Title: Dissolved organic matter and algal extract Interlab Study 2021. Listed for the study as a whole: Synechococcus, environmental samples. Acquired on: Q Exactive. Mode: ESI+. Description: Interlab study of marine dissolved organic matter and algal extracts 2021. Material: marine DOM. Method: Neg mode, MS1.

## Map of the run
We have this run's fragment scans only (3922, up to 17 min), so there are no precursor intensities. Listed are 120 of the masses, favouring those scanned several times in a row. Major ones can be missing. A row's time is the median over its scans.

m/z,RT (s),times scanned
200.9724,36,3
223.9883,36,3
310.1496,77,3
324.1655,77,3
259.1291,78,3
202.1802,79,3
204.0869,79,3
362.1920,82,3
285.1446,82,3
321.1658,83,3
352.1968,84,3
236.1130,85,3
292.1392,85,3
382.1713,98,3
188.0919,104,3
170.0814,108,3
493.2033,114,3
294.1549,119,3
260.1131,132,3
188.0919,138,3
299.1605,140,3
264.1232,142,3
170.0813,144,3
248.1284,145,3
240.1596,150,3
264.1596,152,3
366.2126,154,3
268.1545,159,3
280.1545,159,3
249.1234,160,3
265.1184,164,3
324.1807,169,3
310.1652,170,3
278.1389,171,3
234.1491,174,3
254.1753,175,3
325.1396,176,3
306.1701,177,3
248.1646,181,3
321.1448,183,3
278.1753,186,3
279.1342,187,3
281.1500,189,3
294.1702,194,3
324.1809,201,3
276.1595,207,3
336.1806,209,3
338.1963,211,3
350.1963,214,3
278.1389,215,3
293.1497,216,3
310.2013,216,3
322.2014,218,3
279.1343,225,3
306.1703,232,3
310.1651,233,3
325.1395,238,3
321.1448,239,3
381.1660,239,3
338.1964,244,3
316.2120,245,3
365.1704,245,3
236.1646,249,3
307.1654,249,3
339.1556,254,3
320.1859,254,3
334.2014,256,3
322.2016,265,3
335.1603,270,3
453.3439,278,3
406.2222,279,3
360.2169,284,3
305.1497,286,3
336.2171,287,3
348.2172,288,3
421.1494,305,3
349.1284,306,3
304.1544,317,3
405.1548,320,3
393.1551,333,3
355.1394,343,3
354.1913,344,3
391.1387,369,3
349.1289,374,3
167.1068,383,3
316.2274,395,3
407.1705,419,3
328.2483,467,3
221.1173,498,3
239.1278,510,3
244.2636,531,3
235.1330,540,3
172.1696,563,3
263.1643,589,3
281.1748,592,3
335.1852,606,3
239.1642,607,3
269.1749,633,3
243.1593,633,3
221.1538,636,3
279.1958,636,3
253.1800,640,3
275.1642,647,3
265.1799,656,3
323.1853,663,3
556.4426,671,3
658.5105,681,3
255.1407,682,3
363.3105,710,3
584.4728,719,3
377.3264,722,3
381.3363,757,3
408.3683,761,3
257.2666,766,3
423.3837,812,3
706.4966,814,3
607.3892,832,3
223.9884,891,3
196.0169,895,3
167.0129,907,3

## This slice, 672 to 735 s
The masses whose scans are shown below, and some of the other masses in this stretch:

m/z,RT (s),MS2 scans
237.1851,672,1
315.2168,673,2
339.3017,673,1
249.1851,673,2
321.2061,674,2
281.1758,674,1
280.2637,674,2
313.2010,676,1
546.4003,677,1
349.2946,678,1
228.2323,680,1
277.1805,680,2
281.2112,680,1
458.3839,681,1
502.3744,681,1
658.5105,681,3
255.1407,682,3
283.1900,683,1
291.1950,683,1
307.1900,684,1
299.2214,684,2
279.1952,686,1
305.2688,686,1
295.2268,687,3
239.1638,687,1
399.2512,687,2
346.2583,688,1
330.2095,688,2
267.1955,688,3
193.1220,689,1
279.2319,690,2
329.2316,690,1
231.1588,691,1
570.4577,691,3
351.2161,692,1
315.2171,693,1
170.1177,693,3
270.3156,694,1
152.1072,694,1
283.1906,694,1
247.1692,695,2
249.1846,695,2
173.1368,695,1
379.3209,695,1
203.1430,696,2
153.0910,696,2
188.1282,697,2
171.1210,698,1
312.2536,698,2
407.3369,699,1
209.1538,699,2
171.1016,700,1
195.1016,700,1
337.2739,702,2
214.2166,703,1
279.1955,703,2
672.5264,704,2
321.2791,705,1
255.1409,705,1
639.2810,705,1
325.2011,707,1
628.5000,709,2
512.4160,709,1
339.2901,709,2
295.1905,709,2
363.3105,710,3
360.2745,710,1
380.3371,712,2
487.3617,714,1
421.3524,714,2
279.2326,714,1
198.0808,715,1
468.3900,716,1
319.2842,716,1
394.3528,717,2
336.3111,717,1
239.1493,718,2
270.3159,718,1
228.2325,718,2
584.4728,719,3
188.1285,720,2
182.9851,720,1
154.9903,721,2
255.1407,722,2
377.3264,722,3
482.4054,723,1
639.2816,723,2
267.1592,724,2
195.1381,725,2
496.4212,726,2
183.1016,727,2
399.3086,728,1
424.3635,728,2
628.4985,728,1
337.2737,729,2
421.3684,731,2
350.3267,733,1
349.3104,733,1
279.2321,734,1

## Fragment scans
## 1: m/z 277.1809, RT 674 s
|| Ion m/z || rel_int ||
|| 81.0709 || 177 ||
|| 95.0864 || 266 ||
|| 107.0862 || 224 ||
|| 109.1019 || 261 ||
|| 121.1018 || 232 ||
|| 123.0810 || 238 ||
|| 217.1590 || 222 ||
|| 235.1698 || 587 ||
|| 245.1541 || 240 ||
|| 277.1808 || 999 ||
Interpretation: Ion formula C17H25O3+; adduct and structure open. (p = 1.00).
Assigned peaks: 81.0709 C6H9+ | 95.0864 C7H11+ | 107.0862 C8H11+ | 109.1019 C8H13+ | 217.1590 C15H21O+ | 235.1698 C15H23O2+ | 245.1541 C16H21O2+ | 277.1808 C17H25O3+ precursor

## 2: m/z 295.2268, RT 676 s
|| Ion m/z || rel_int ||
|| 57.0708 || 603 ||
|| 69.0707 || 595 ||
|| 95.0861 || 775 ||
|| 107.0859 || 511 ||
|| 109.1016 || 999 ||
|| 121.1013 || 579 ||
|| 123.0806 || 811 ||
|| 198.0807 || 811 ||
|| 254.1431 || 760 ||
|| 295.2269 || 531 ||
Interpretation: Ion formula C18H31O3+; adduct and structure open. (p = 1.00).
Assigned peaks: 57.0708 C4H9+ | 69.0707 C5H9+ | 95.0861 C7H11+ | 107.0859 C8H11+ | 109.1016 C8H13+ | 295.2269 C18H31O3+ precursor

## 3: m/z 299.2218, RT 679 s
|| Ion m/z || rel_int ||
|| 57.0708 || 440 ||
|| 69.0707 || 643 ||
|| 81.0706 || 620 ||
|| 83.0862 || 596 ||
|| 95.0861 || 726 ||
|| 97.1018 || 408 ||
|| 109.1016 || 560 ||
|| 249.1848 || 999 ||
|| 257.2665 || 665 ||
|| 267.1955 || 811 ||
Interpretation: Likely formula C17H30O4 ([M+H]+, ion C17H31O4+). (p = 0.94).
Assigned peaks: 57.0708 C4H9+ | 69.0707 C5H9+ | 81.0706 C6H9+ | 83.0862 C6H11+ | 95.0861 C7H11+ | 97.1018 C7H13+ | 109.1016 C8H13+ | 249.1848 C16H25O2+ | 267.1955 C16H27O3+

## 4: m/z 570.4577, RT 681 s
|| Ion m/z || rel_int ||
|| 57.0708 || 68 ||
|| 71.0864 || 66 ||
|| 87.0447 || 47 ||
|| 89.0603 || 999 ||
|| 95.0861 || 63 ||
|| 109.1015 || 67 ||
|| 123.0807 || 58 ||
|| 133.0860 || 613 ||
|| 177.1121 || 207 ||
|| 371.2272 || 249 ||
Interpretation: Likely formula C29H60O9 ([M+NH4]+, ion C29H64NO9+). (p = 0.92). Class: Organooxygen compounds.
Assigned peaks: 57.0708 C4H9+ | 71.0864 C5H11+ | 87.0447 C4H7O2+ | 89.0603 C4H9O2+ | 95.0861 C7H11+ | 109.1015 C8H13+ | 177.1121 C8H17O4+
Candidates for C29H60O9 [M+NH4]+, with the chance of each: CCCCCCCCCCCC(C)OCCOCCOCCOCCOCCOCCOCCOCCO: 26% | CCCCCCCCCCCCCOCCOCCOCCOCCOCCOCCOCCOCCO: 14% | CCCCCCCCCCC(CC)OCCOCCOCCOCCOCCOCCOCCOCCO (in silico): 4% | CCCCCCC(CCCCCC)OCCOCCOCCOCCOCCOCCOCCOCCO (in silico): 3% | none of these: 53%

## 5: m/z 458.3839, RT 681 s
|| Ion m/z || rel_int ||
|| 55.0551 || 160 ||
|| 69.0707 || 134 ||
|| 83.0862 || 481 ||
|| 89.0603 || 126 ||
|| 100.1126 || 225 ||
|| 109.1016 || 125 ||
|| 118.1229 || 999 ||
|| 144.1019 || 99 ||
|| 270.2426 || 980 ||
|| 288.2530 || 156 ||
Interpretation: Likely formula C26H51NO5 ([M+H]+, ion C26H52NO5+). (p = 0.95).
Assigned peaks: 55.0551 C4H7+ | 69.0707 C5H9+ | 83.0862 C6H11+ | 100.1126 C6H14N+ | 109.1016 C8H13+ | 118.1229 C6H16NO+ | 144.1019 C7H14NO2+

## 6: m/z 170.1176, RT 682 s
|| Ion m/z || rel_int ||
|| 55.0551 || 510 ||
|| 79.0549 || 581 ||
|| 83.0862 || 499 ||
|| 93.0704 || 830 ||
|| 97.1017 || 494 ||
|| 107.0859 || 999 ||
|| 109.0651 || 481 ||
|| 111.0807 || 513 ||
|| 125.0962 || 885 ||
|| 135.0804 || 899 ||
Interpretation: Ion formula C9H16NO2+; adduct and structure open. (p = 1.00).
Assigned peaks: 55.0551 C4H7+ | 79.0549 C6H7+ | 83.0862 C6H11+ | 93.0704 C7H9+ | 97.1017 C7H13+ | 107.0859 C8H11+ | 109.0651 C7H9O+ | 111.0807 C7H11O+ | 125.0962 C8H13O+ | 135.0804 C9H11O+

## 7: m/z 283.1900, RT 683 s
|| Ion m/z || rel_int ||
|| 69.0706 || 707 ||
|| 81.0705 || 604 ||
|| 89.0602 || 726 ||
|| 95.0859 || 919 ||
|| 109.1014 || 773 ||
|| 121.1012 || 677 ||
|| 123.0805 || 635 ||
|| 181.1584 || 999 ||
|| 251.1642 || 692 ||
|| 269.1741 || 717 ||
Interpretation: Ion formula C16H27O4+; adduct and structure open. (p = 0.97).
Assigned peaks: 69.0706 C5H9+ | 81.0705 C6H9+ | 95.0859 C7H11+ | 109.1014 C8H13+ | 181.1584 C12H21O+ | 251.1642 C15H23O3+

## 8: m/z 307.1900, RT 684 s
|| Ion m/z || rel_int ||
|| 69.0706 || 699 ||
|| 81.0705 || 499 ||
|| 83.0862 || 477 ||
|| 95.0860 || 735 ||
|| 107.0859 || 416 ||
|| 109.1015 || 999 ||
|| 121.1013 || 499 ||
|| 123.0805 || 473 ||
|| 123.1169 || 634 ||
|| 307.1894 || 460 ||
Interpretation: Ion formula C18H27O4+; adduct and structure open. (p = 0.98).
Assigned peaks: 69.0706 C5H9+ | 81.0705 C6H9+ | 83.0862 C6H11+ | 95.0860 C7H11+ | 107.0859 C8H11+ | 109.1015 C8H13+ | 123.1169 C9H15+ | 307.1894 C18H27O4+ precursor

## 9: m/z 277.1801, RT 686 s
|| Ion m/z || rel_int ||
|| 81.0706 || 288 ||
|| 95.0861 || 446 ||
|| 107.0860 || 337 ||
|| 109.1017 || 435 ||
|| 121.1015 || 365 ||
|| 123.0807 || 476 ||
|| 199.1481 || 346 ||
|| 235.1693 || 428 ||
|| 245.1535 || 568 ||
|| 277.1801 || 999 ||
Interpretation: Ion formula C17H25O3+; adduct and structure open. (p = 1.00).
Assigned peaks: 81.0706 C6H9+ | 95.0861 C7H11+ | 107.0860 C8H11+ | 109.1017 C8H13+ | 199.1481 C15H19+ | 235.1693 C15H23O2+ | 245.1535 C16H21O2+ | 277.1801 C17H25O3+ precursor

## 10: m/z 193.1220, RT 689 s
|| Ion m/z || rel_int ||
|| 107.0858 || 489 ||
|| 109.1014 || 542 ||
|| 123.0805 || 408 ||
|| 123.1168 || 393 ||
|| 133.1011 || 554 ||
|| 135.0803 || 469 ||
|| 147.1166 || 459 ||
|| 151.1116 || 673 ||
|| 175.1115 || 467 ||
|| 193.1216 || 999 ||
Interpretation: Ion formula C12H17O2+; adduct and structure open. (p = 1.00).
Assigned peaks: 107.0858 C8H11+ | 109.1014 C8H13+ | 123.1168 C9H15+ | 135.0803 C9H11O+ | 147.1166 C11H15+ | 151.1116 C10H15O+ | 175.1115 C12H15O+ | 193.1216 C12H17O2+ precursor

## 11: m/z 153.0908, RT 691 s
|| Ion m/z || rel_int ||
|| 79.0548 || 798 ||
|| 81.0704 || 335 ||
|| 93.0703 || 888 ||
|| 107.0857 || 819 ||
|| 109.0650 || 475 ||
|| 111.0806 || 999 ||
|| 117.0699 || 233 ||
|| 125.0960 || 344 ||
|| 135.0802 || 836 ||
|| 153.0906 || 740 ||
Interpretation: Ion formula C9H13O2+; adduct and structure open. (p = 1.00).
Assigned peaks: 79.0548 C6H7+ | 81.0704 C6H9+ | 93.0703 C7H9+ | 107.0857 C8H11+ | 109.0650 C7H9O+ | 111.0806 C7H11O+ | 117.0699 C9H9+ | 125.0960 C8H13O+ | 135.0802 C9H11O+ | 153.0906 C9H13O2+ precursor

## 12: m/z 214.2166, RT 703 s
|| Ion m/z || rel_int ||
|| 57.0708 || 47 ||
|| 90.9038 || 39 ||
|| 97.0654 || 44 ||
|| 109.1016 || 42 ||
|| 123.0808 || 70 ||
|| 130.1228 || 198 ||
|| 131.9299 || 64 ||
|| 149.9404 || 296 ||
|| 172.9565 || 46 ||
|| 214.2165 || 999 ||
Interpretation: Likely formula C13H27NO ([M+H]+, ion C13H28NO+).

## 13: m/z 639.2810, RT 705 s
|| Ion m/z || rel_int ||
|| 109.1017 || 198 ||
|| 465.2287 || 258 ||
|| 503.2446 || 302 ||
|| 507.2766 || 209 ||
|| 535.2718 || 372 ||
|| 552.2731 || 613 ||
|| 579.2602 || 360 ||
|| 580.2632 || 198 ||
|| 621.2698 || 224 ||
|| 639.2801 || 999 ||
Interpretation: Best ion formula, uncertain: C36H39N4O7+. This spectrum alone may not be enough to confirm it. (p = 0.64).
Assigned peaks: 109.1017 C8H13+ | 579.2602 C34H35N4O5+ | 639.2801 C36H39N4O7+ precursor

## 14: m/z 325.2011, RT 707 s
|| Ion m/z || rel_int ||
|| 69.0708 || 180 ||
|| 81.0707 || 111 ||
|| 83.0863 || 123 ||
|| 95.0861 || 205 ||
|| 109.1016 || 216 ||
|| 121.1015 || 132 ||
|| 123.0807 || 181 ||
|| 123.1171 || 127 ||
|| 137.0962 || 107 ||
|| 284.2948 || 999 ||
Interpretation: Best ion formula, uncertain: C18H29O5+. This spectrum alone may not be enough to confirm it. (p = 0.63).
Assigned peaks: 69.0708 C5H9+ | 81.0707 C6H9+ | 83.0863 C6H11+ | 95.0861 C7H11+ | 109.1016 C8H13+ | 123.1171 C9H15+ | 137.0962 C9H13O+

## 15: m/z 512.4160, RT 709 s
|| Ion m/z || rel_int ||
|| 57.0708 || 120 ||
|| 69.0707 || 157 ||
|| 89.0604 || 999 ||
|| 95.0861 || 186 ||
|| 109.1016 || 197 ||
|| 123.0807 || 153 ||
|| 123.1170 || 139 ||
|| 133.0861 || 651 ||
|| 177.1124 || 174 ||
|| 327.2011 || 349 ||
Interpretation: Tentatively Dodecylheptaglycol, CCCCCCCCCCCCOCCOCCOCCOCCOCCOCCOCCO or a related isomer (C26H54O8, [M+NH4]+). (p = 0.64). Class: Organooxygen compounds.
Assigned peaks: 57.0708 C4H9+ | 69.0707 C5H9+ | 89.0604 C4H9O2+ | 95.0861 C7H11+ | 109.1016 C8H13+ | 123.1170 C9H15+ | 177.1124 C8H17O4+

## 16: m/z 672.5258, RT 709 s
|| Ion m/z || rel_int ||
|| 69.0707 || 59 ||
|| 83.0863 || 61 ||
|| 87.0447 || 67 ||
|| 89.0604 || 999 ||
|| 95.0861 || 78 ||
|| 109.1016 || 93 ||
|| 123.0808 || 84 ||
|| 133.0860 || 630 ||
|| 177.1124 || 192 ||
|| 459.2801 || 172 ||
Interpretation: Likely formula C34H70O11 ([M+NH4]+, ion C34H74NO11+). (p = 0.88). Class: Organooxygen compounds.
Assigned peaks: 69.0707 C5H9+ | 83.0863 C6H11+ | 87.0447 C4H7O2+ | 89.0604 C4H9O2+ | 95.0861 C7H11+ | 109.1016 C8H13+ | 177.1124 C8H17O4+ | 459.2801 C20H43O11+
Candidates for C34H70O11 [M+NH4]+, with the chance of each: CCCCCCCCCCCCCCOCCOCCOCCOCCOCCOCCOCCOCCOCCOCCO: 28% | CCCCCCCCCCCCC(C)OCCOCCOCCOCCOCCOCCOCCOCCOCCOCCO (in silico): 5% | none of these: 67%

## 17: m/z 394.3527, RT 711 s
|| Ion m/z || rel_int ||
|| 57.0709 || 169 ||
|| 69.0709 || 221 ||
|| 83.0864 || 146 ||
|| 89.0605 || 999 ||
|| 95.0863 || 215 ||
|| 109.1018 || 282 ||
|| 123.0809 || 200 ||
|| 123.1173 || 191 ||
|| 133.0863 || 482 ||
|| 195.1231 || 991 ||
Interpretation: Best ion formula, uncertain: C21H48NO5+. (p = 0.57).
Assigned peaks: 57.0709 C4H9+ | 69.0709 C5H9+ | 83.0864 C6H11+ | 95.0863 C7H11+ | 109.1018 C8H13+ | 123.1173 C9H15+ | 195.1231 C8H19O5+
Candidates for C21H44O5 [M+NH4]+, with the chance of each: 2-[2-[2-(2-tridecoxyethoxy)ethoxy]ethoxy]ethanol, CCCCCCCCCCCCCOCCOCCOCCOCCO: 37% | none of these: 63%

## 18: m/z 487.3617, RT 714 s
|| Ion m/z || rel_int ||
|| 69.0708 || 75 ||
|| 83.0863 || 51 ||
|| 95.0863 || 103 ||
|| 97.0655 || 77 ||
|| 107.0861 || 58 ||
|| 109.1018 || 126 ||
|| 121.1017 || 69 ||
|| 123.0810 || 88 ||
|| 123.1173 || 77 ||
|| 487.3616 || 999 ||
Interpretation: Best ion formula, uncertain: C25H52NaO7+. Another ion of the same compound would help confirm this. (p = 0.57).
Assigned peaks: 69.0708 C5H9+ | 83.0863 C6H11+ | 95.0863 C7H11+ | 97.0655 C6H9O+ | 107.0861 C8H11+ | 109.1018 C8H13+ | 123.1173 C9H15+ | 487.3616 C25H52NaO7+ precursor

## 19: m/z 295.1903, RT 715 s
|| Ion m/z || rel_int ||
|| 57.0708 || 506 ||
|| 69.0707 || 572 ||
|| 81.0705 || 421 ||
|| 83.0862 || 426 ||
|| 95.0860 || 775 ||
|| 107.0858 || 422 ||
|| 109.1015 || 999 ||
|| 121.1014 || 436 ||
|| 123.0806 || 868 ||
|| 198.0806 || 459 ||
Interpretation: Likely formula C17H26O4 ([M+H]+, ion C17H27O4+). (p = 0.88).
Assigned peaks: 57.0708 C4H9+ | 69.0707 C5H9+ | 81.0705 C6H9+ | 83.0862 C6H11+ | 95.0860 C7H11+ | 107.0858 C8H11+ | 109.1015 C8H13+

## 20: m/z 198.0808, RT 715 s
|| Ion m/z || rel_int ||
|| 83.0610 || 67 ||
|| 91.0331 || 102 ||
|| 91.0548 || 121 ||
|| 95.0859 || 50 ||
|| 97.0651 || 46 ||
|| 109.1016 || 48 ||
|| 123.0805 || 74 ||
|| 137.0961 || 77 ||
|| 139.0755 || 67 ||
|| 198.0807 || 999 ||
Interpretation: Best ion formula, uncertain: C7H12N5S+. This scan alone may not settle the call. (p = 0.78).
Assigned peaks: 83.0610 C4H7N2+ | 91.0331 C2H7N2S+ | 137.0961 C7H11N3+• | 198.0807 C7H12N5S+ precursor

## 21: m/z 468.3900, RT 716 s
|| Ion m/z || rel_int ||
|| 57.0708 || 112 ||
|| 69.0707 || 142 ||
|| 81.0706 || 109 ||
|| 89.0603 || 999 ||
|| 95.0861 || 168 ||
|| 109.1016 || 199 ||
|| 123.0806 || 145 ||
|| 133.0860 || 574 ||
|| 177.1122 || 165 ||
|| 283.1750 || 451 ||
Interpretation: By mass alone: 109.1016 C8H13+, 95.0861 C7H11+, 89.0603 C4H9O2+, 81.0706 C6H9+, 69.0707 C5H9+. Possible markers: 89.0603 (polyethylene glycol unit).

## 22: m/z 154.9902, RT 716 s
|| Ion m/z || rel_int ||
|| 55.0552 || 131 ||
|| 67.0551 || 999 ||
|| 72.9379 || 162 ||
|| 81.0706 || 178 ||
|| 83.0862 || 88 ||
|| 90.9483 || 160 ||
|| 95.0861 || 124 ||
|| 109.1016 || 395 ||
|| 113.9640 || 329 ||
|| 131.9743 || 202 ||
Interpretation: Probably not a sample metabolite as such: iron adduct ion, FeC4H7N2O+. (p = 0.94)

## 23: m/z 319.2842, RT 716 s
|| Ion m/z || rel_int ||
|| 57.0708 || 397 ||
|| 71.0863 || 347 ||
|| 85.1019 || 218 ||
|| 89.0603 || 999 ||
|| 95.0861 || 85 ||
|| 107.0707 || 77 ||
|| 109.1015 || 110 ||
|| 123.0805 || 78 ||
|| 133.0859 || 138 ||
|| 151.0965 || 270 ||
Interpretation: [M+H]+ of C18H38O4; probably Triethylene Glycol Monododecyl Ether, CCCCCCCCCCCCOCCOCCOCCO or a near isomer. (p = 0.78).
Assigned peaks: 57.0708 C4H9+ | 71.0863 C5H11+ | 85.1019 C6H13+ | 95.0861 C7H11+ | 107.0707 C4H11O3+ | 109.1015 C8H13+ | 151.0965 C6H15O4+

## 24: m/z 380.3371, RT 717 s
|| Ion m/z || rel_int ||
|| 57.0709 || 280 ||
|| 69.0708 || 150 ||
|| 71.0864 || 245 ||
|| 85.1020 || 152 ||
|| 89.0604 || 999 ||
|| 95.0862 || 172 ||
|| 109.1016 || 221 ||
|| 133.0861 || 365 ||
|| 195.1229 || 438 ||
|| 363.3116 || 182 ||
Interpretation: [M+NH4]+ of C20H42O5; probably 3,6,9,12-Tetraoxatetracosan-1-ol, CCCCCCCCCCCCOCCOCCOCCOCCO or a near isomer. (p = 0.82). Class: Organooxygen compounds.
Assigned peaks: 57.0709 C4H9+ | 69.0708 C5H9+ | 71.0864 C5H11+ | 85.1020 C6H13+ | 95.0862 C7H11+ | 109.1016 C8H13+ | 195.1229 C8H19O5+ | 363.3116 C20H43O5+
Candidates for C20H42O5 [M+NH4]+, with the chance of each: 3,6,9,12-Tetraoxatetracosan-1-ol, CCCCCCCCCCCCOCCOCCOCCOCCO: 41% | none of these: 59%

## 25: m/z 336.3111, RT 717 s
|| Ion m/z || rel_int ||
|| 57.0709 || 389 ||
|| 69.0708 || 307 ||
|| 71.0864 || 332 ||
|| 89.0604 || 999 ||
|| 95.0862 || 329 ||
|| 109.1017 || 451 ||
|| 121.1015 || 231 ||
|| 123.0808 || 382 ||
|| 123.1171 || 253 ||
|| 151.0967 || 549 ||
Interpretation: Comes out with scan 23, and together they fit one molecule, C18H38O4, as [M+H]+ there and [M+NH4]+ here. [M+NH4]+ of C18H38O4; probably Triethylene Glycol Monododecyl Ether, CCCCCCCCCCCCOCCOCCOCCO or a near isomer. (p = 0.75).
Assigned peaks: 57.0709 C4H9+ | 69.0708 C5H9+ | 71.0864 C5H11+ | 95.0862 C7H11+ | 109.1017 C8H13+ | 123.1171 C9H15+ | 151.0967 C6H15O4+
Candidates for C18H38O4 [M+NH4]+, with the chance of each: Triethylene Glycol Monododecyl Ether, CCCCCCCCCCCCOCCOCCOCCO: 46% | none of these: 54%

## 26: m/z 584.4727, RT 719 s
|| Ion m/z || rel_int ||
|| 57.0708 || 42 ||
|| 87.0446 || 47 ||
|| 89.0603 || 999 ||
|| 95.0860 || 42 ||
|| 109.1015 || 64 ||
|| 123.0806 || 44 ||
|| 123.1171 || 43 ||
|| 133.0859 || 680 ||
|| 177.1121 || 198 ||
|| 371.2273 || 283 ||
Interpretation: Tentatively CCCCCCCCCCCCCCOCCOCCOCCOCCOCCOCCOCCOCCO or a related isomer (C30H62O9, [M+NH4]+). (p = 0.57). Class: Organooxygen compounds.
Assigned peaks: 57.0708 C4H9+ | 87.0446 C4H7O2+ | 89.0603 C4H9O2+ | 95.0860 C7H11+ | 109.1015 C8H13+ | 123.1171 C9H15+ | 177.1121 C8H17O4+

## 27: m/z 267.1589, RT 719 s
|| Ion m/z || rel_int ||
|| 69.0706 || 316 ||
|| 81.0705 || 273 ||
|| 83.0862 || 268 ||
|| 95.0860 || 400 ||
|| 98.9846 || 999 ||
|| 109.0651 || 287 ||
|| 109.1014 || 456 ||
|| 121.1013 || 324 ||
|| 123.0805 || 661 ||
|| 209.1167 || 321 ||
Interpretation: Ion formula C15H23O4+; adduct and structure open. (p = 0.99).
Assigned peaks: 69.0706 C5H9+ | 81.0705 C6H9+ | 83.0862 C6H11+ | 95.0860 C7H11+ | 109.0651 C7H9O+ | 109.1014 C8H13+

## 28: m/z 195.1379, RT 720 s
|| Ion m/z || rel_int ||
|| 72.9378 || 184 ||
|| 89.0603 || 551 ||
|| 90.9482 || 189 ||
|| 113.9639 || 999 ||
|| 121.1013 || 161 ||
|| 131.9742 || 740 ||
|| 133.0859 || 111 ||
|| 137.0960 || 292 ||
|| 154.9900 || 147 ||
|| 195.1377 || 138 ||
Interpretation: Likely formula C12H18O2 ([M+H]+, ion C12H19O2+). Some main peaks are unassigned, so the spectrum may be mixed.

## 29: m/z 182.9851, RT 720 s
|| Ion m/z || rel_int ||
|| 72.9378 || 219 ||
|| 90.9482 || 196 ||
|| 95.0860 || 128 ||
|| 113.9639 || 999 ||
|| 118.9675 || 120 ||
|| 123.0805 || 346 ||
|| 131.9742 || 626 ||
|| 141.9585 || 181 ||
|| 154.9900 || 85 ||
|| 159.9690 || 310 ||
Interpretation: Reads as inorganic or metal-containing ion. (p = 0.80)

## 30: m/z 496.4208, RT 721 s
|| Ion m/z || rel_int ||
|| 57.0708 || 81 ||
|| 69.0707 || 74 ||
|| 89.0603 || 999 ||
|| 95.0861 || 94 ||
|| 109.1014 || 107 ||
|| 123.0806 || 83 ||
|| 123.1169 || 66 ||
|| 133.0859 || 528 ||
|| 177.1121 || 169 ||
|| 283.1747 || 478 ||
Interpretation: Best ion formula, uncertain: C26H58NO7+. (p = 0.67).
Assigned peaks: 57.0708 C4H9+ | 69.0707 C5H9+ | 95.0861 C7H11+ | 109.1014 C8H13+ | 123.1169 C9H15+
Candidates for C26H54O7 [M+NH4]+, with the chance of each: 3,6,9,12,15,18-Hexaoxadotriacontan-1-ol, CCCCCCCCCCCCCCOCCOCCOCCOCCOCCOCCO: 41% | none of these: 59%

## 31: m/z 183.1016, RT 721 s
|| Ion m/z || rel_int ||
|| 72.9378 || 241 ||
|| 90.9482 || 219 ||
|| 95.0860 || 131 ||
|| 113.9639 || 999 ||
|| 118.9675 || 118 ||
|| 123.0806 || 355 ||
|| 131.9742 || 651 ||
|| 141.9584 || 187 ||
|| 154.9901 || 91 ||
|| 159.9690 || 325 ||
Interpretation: Best ion formula, uncertain: C10H15O3+. This scan alone may not settle the call. Some main peaks are unassigned, so the spectrum may be mixed.

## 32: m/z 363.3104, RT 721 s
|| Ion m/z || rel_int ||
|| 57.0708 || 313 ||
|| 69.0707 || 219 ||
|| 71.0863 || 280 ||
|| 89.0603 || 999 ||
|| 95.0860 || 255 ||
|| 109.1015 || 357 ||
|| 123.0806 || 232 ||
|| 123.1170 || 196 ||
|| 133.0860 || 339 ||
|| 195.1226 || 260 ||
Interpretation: Appears at about the same time as scan 24, and together they fit one molecule, C20H42O5, as [M+NH4]+ there and [M+H]+ here. Tentatively 3,6,9,12-Tetraoxatetracosan-1-ol, CCCCCCCCCCCCOCCOCCOCCOCCO or a related isomer (C20H42O5, [M+H]+). (p = 0.62). Class: Organooxygen compounds.
Assigned peaks: 57.0708 C4H9+ | 69.0707 C5H9+ | 71.0863 C5H11+ | 95.0860 C7H11+ | 109.1015 C8H13+ | 123.1170 C9H15+ | 195.1226 C8H19O5+

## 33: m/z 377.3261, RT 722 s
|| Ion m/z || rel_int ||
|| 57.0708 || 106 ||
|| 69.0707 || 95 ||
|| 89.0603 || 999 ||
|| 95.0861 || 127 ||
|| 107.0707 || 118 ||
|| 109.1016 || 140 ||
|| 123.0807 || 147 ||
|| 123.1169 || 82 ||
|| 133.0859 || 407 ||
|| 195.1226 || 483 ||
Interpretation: Tentatively 2-[2-[2-(2-tridecoxyethoxy)ethoxy]ethoxy]ethanol, CCCCCCCCCCCCCOCCOCCOCCOCCO or a related isomer (C21H44O5, [M+H]+). (p = 0.58). Class: Organooxygen compounds.
Assigned peaks: 57.0708 C4H9+ | 69.0707 C5H9+ | 95.0861 C7H11+ | 107.0707 C4H11O3+ | 109.1016 C8H13+ | 123.1169 C9H15+ | 195.1226 C8H19O5+

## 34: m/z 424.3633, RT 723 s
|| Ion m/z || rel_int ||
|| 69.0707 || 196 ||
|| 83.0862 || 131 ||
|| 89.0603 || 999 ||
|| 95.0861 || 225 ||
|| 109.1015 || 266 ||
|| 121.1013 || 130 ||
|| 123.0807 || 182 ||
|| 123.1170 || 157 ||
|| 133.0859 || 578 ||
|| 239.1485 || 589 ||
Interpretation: [M+NH4]+ of C22H46O6; probably Laureth-5, CCCCCCCCCCCCOCCOCCOCCOCCOCCO or a near isomer. (p = 0.73). Class: Organooxygen compounds.
Assigned peaks: 69.0707 C5H9+ | 83.0862 C6H11+ | 95.0861 C7H11+ | 109.1015 C8H13+ | 123.1170 C9H15+
Candidates for C22H46O6 [M+NH4]+, with the chance of each: Laureth-5, CCCCCCCCCCCCOCCOCCOCCOCCOCCO: 18% | CCCCCCCCCCC(C)OCCOCCOCCOCCOCCO: 8% | CCCCCCCCCC(CC)OCCOCCOCCOCCOCCO: 5% | none of these: 69%

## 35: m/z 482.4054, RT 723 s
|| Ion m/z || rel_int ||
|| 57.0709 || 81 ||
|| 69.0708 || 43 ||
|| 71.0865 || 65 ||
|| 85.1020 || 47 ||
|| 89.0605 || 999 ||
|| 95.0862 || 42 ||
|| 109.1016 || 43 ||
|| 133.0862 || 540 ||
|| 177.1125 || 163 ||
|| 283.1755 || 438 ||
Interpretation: Likely formula C25H52O7 ([M+NH4]+, ion C25H56NO7+). (p = 0.89). Class: Organooxygen compounds.
Assigned peaks: 57.0709 C4H9+ | 69.0708 C5H9+ | 71.0865 C5H11+ | 85.1020 C6H13+ | 95.0862 C7H11+ | 109.1016 C8H13+ | 283.1755 C12H27O7+
Candidates for C25H52O7 [M+NH4]+, with the chance of each: CCCCCCCCCCCCCOCCOCCOCCOCCOCCOCCO: 28% | CCCCCCCCCCCC(C)OCCOCCOCCOCCOCCOCCO (in silico): 6% | none of these: 66%

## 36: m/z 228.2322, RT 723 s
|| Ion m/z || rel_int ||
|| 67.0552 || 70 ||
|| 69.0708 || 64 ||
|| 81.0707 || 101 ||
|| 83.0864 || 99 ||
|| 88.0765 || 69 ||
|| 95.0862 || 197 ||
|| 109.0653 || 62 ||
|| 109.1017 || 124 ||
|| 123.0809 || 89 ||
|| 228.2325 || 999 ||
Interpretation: Best ion formula, uncertain: C14H30NO+. (p = 0.85).
Assigned peaks: 67.0552 C5H7+ | 69.0708 C5H9+ | 81.0707 C6H9+ | 83.0864 C6H11+ | 88.0765 C4H10NO+ | 95.0862 C7H11+ | 109.1017 C8H13+ | 228.2325 C14H30NO+ precursor
Candidates for C14H29NO [M+H]+, with the chance of each: Tetradecanamide, CCCCCCCCCCCCCC(N)=O: 24% | none of these: 76%

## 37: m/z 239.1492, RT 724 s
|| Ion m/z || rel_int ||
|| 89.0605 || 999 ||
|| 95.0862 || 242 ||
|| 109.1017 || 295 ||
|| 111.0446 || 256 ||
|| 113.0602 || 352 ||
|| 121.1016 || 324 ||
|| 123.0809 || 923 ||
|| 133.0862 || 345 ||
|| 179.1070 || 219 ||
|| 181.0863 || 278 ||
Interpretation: Tentatively pentaethylene glycol, OCCOCCOCCOCCOCCO (C10H22O6, [M+H]+). (p = 0.56).
Assigned peaks: 89.0605 C4H9O2+ | 95.0862 C7H11+ | 109.1017 C8H13+ | 111.0446 C6H7O2+ | 113.0602 C6H9O2+
Candidates for C10H22O6 [M+H]+, with the chance of each: pentaethylene glycol, OCCOCCOCCOCCOCCO: 56% | none of these: 44%

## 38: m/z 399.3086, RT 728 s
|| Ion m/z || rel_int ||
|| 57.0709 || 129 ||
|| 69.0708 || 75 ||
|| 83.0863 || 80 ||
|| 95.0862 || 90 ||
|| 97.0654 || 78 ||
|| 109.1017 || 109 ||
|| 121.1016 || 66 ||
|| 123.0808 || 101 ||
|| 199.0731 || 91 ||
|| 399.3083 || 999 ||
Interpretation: Best ion formula, uncertain: C21H44NaO5+. Another ion of the same compound would help confirm this. (p = 0.73).
Assigned peaks: 57.0709 C4H9+ | 69.0708 C5H9+ | 83.0863 C6H11+ | 95.0862 C7H11+ | 97.0654 C6H9O+ | 109.1017 C8H13+ | 399.3083 C21H44NaO5+ precursor

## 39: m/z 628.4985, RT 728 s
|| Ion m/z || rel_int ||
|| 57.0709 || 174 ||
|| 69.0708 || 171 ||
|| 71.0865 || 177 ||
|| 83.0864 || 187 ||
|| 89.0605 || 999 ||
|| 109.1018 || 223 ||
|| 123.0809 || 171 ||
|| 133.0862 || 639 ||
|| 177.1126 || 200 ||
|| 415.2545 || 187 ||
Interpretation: By mass alone: 109.1018 C8H13+, 89.0605 C4H9O2+. Possible markers: 89.0605 (polyethylene glycol unit).

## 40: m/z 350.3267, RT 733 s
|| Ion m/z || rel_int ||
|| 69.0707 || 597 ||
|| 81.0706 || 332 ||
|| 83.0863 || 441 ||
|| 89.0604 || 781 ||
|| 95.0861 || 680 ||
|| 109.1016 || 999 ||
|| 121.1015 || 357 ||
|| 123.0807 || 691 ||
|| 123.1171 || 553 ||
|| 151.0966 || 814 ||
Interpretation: Tentatively 2-[2-(2-tridecoxyethoxy)ethoxy]ethanol, CCCCCCCCCCCCCOCCOCCOCCO or a related isomer (C19H40O4, [M+NH4]+). This scan alone may not settle the call. (p = 0.50).
Assigned peaks: 69.0707 C5H9+ | 81.0706 C6H9+ | 83.0863 C6H11+ | 95.0861 C7H11+ | 109.1016 C8H13+ | 123.1171 C9H15+ | 151.0966 C6H15O4+
Candidates for C19H40O4 [M+NH4]+, with the chance of each: 2-[2-(2-tridecoxyethoxy)ethoxy]ethanol, CCCCCCCCCCCCCOCCOCCOCCO: 31% | 2-[2-(2-tridecan-2-yloxyethoxy)ethoxy]ethanol, CCCCCCCCCCCC(C)OCCOCCOCCO: 4% | 2-[2-[2-(11-methyldodecoxy)ethoxy]ethoxy]ethanol, CC(C)CCCCCCCCCCOCCOCCOCCO: 3% | none of these: 62%

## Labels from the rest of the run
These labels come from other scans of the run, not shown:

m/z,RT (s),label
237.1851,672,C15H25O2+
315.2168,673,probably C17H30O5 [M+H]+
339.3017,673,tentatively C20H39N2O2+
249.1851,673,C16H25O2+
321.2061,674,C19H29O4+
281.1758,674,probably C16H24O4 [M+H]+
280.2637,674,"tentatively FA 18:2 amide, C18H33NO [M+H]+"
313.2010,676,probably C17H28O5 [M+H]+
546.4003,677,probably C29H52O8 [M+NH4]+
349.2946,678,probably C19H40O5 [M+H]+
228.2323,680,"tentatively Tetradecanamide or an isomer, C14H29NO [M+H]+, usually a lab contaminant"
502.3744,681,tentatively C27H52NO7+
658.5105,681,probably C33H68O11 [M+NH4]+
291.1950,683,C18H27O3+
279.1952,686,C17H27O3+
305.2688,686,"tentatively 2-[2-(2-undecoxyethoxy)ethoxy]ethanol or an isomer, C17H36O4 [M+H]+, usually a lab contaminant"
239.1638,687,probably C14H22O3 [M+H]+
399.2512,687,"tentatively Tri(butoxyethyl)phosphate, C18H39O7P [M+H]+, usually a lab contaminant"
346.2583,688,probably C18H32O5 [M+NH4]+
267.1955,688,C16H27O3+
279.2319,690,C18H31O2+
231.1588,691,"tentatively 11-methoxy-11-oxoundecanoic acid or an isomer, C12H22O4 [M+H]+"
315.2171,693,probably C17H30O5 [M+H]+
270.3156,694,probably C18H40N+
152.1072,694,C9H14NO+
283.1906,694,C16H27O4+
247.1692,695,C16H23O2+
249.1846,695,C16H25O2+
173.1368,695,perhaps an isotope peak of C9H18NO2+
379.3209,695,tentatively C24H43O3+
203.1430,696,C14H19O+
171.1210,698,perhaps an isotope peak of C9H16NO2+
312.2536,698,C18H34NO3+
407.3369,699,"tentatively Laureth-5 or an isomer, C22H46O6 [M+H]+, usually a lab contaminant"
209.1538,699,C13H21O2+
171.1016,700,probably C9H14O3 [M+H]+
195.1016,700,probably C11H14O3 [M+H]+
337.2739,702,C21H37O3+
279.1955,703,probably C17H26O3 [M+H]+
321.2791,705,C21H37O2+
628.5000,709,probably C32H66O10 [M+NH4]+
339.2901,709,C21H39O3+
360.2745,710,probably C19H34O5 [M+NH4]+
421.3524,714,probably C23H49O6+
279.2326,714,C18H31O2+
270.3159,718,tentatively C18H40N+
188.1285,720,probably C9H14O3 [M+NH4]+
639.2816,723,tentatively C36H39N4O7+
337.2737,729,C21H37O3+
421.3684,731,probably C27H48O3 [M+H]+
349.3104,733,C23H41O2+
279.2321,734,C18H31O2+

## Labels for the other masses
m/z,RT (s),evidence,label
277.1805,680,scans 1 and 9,C17H25O3+
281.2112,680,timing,probably [M+H-H2O]+ of the molecule that gives 299.2214 (C17H30O4)
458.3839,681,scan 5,probably C26H51NO5 [M+H]+
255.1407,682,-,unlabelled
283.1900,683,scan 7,C16H27O4+
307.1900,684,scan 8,C18H27O4+
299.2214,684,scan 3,probably C17H30O4 [M+H]+
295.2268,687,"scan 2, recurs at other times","C18H31O3+ (perhaps background, or a peak's tail)"
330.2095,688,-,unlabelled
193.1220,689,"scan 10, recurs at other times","C12H17O2+ (perhaps background, or a peak's tail)"
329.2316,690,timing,probably [M+H]+ of the molecule that gives 346.2583 (C18H32O5)
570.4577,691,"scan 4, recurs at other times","probably C29H60O9 [M+NH4]+ (perhaps background, or a peak's tail)"
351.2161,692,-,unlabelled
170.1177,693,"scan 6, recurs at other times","C9H16NO2+ (perhaps background, or a peak's tail)"
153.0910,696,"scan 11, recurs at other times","C9H13O2+ (perhaps background, or a peak's tail)"
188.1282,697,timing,probably [M+NH4]+ of the molecule that gives 171.1016 (C9H14O3)
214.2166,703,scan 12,probably C13H27NO [M+H]+
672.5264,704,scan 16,probably C34H70O11 [M+NH4]+
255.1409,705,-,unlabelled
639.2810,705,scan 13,tentatively C36H39N4O7+
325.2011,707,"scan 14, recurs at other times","tentatively C18H29O5+ (perhaps background, or a peak's tail)"
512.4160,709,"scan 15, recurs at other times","tentatively Dodecylheptaglycol or an isomer, C26H54O8 [M+NH4]+, usually a lab contaminant (perhaps background, or a peak's tail)"
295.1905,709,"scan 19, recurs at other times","probably C17H26O4 [M+H]+ (perhaps background, or a peak's tail)"
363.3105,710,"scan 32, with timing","probably [M+H]+ of the molecule that gives 380.3371 (likely 3,6,9,12-Tetraoxatetracosan-1-ol or an isomer), usually a lab contaminant"
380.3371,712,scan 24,"likely 3,6,9,12-Tetraoxatetracosan-1-ol or an isomer, C20H42O5 [M+NH4]+, usually a lab contaminant"
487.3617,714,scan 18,tentatively C25H52NaO7+
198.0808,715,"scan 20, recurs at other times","tentatively C7H12N5S+ (perhaps background, or a peak's tail)"
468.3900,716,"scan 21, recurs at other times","unlabelled (perhaps background, or a peak's tail)"
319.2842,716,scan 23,"likely Triethylene Glycol Monododecyl Ether or an isomer, C18H38O4 [M+H]+, usually a lab contaminant"
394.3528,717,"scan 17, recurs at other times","tentatively C21H48NO5+ (perhaps background, or a peak's tail)"
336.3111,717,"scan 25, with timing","probably [M+NH4]+ of the molecule that gives 319.2842 (likely Triethylene Glycol Monododecyl Ether or an isomer), usually a lab contaminant"
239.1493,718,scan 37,"tentatively pentaethylene glycol, C10H22O6 [M+H]+, usually a lab contaminant"
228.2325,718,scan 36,tentatively C14H30NO+
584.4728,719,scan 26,"tentatively CCCCCCCCCCCCCCOCCOCCOCCOCCOCCOCCOCCOCCO or an isomer, C30H62O9 [M+NH4]+, usually a lab contaminant"
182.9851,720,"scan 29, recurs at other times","probably an inorganic or metal-containing ion (perhaps background, or a peak's tail)"
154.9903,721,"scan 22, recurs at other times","probably an iron adduct ion (perhaps background, or a peak's tail)"
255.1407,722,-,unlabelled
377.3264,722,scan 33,"tentatively 2-[2-[2-(2-tridecoxyethoxy)ethoxy]ethoxy]ethanol or an isomer, C21H44O5 [M+H]+, usually a lab contaminant"
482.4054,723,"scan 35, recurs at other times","probably C25H52O7 [M+NH4]+ (perhaps background, or a peak's tail)"
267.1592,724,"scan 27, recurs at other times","C15H23O4+ (perhaps background, or a peak's tail)"
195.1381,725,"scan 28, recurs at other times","probably C12H18O2 [M+H]+ (the spectrum may be mixed) (perhaps background, or a peak's tail)"
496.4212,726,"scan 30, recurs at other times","tentatively C26H58NO7+ (perhaps background, or a peak's tail)"
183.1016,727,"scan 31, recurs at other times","tentatively C10H15O3+ (the spectrum may be mixed) (perhaps background, or a peak's tail)"
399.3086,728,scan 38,tentatively C21H44NaO5+
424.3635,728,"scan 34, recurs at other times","likely Laureth-5 or an isomer, C22H46O6 [M+NH4]+, usually a lab contaminant (perhaps background, or a peak's tail)"
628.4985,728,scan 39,unlabelled
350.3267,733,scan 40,"tentatively 2-[2-(2-tridecoxyethoxy)ethoxy]ethanol or an isomer, C19H40O4 [M+NH4]+, usually a lab contaminant"

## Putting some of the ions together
- At 684 s, 2 masses probably come from one molecule, C17H30O4: 299.2214 [M+H]+ and 281.2112 [M+H-H2O]+.
- At 688 s, 2 masses probably come from one molecule, C18H32O5: 346.2583 [M+NH4]+ and 329.2316 [M+H]+.
- At 700 s, 2 masses probably come from one molecule, C9H14O3: 171.1016 [M+H]+ and 188.1282 [M+NH4]+.
- At 712 s, 2 masses probably come from one molecule, likely 3,6,9,12-Tetraoxatetracosan-1-ol or an isomer (C20H42O5), usually a lab contaminant: 380.3371 [M+NH4]+ and 363.3105 [M+H]+.
- At 716 s, 2 masses probably come from one molecule, likely Triethylene Glycol Monododecyl Ether or an isomer (C18H38O4), usually a lab contaminant: 319.2842 [M+H]+ and 336.3111 [M+NH4]+.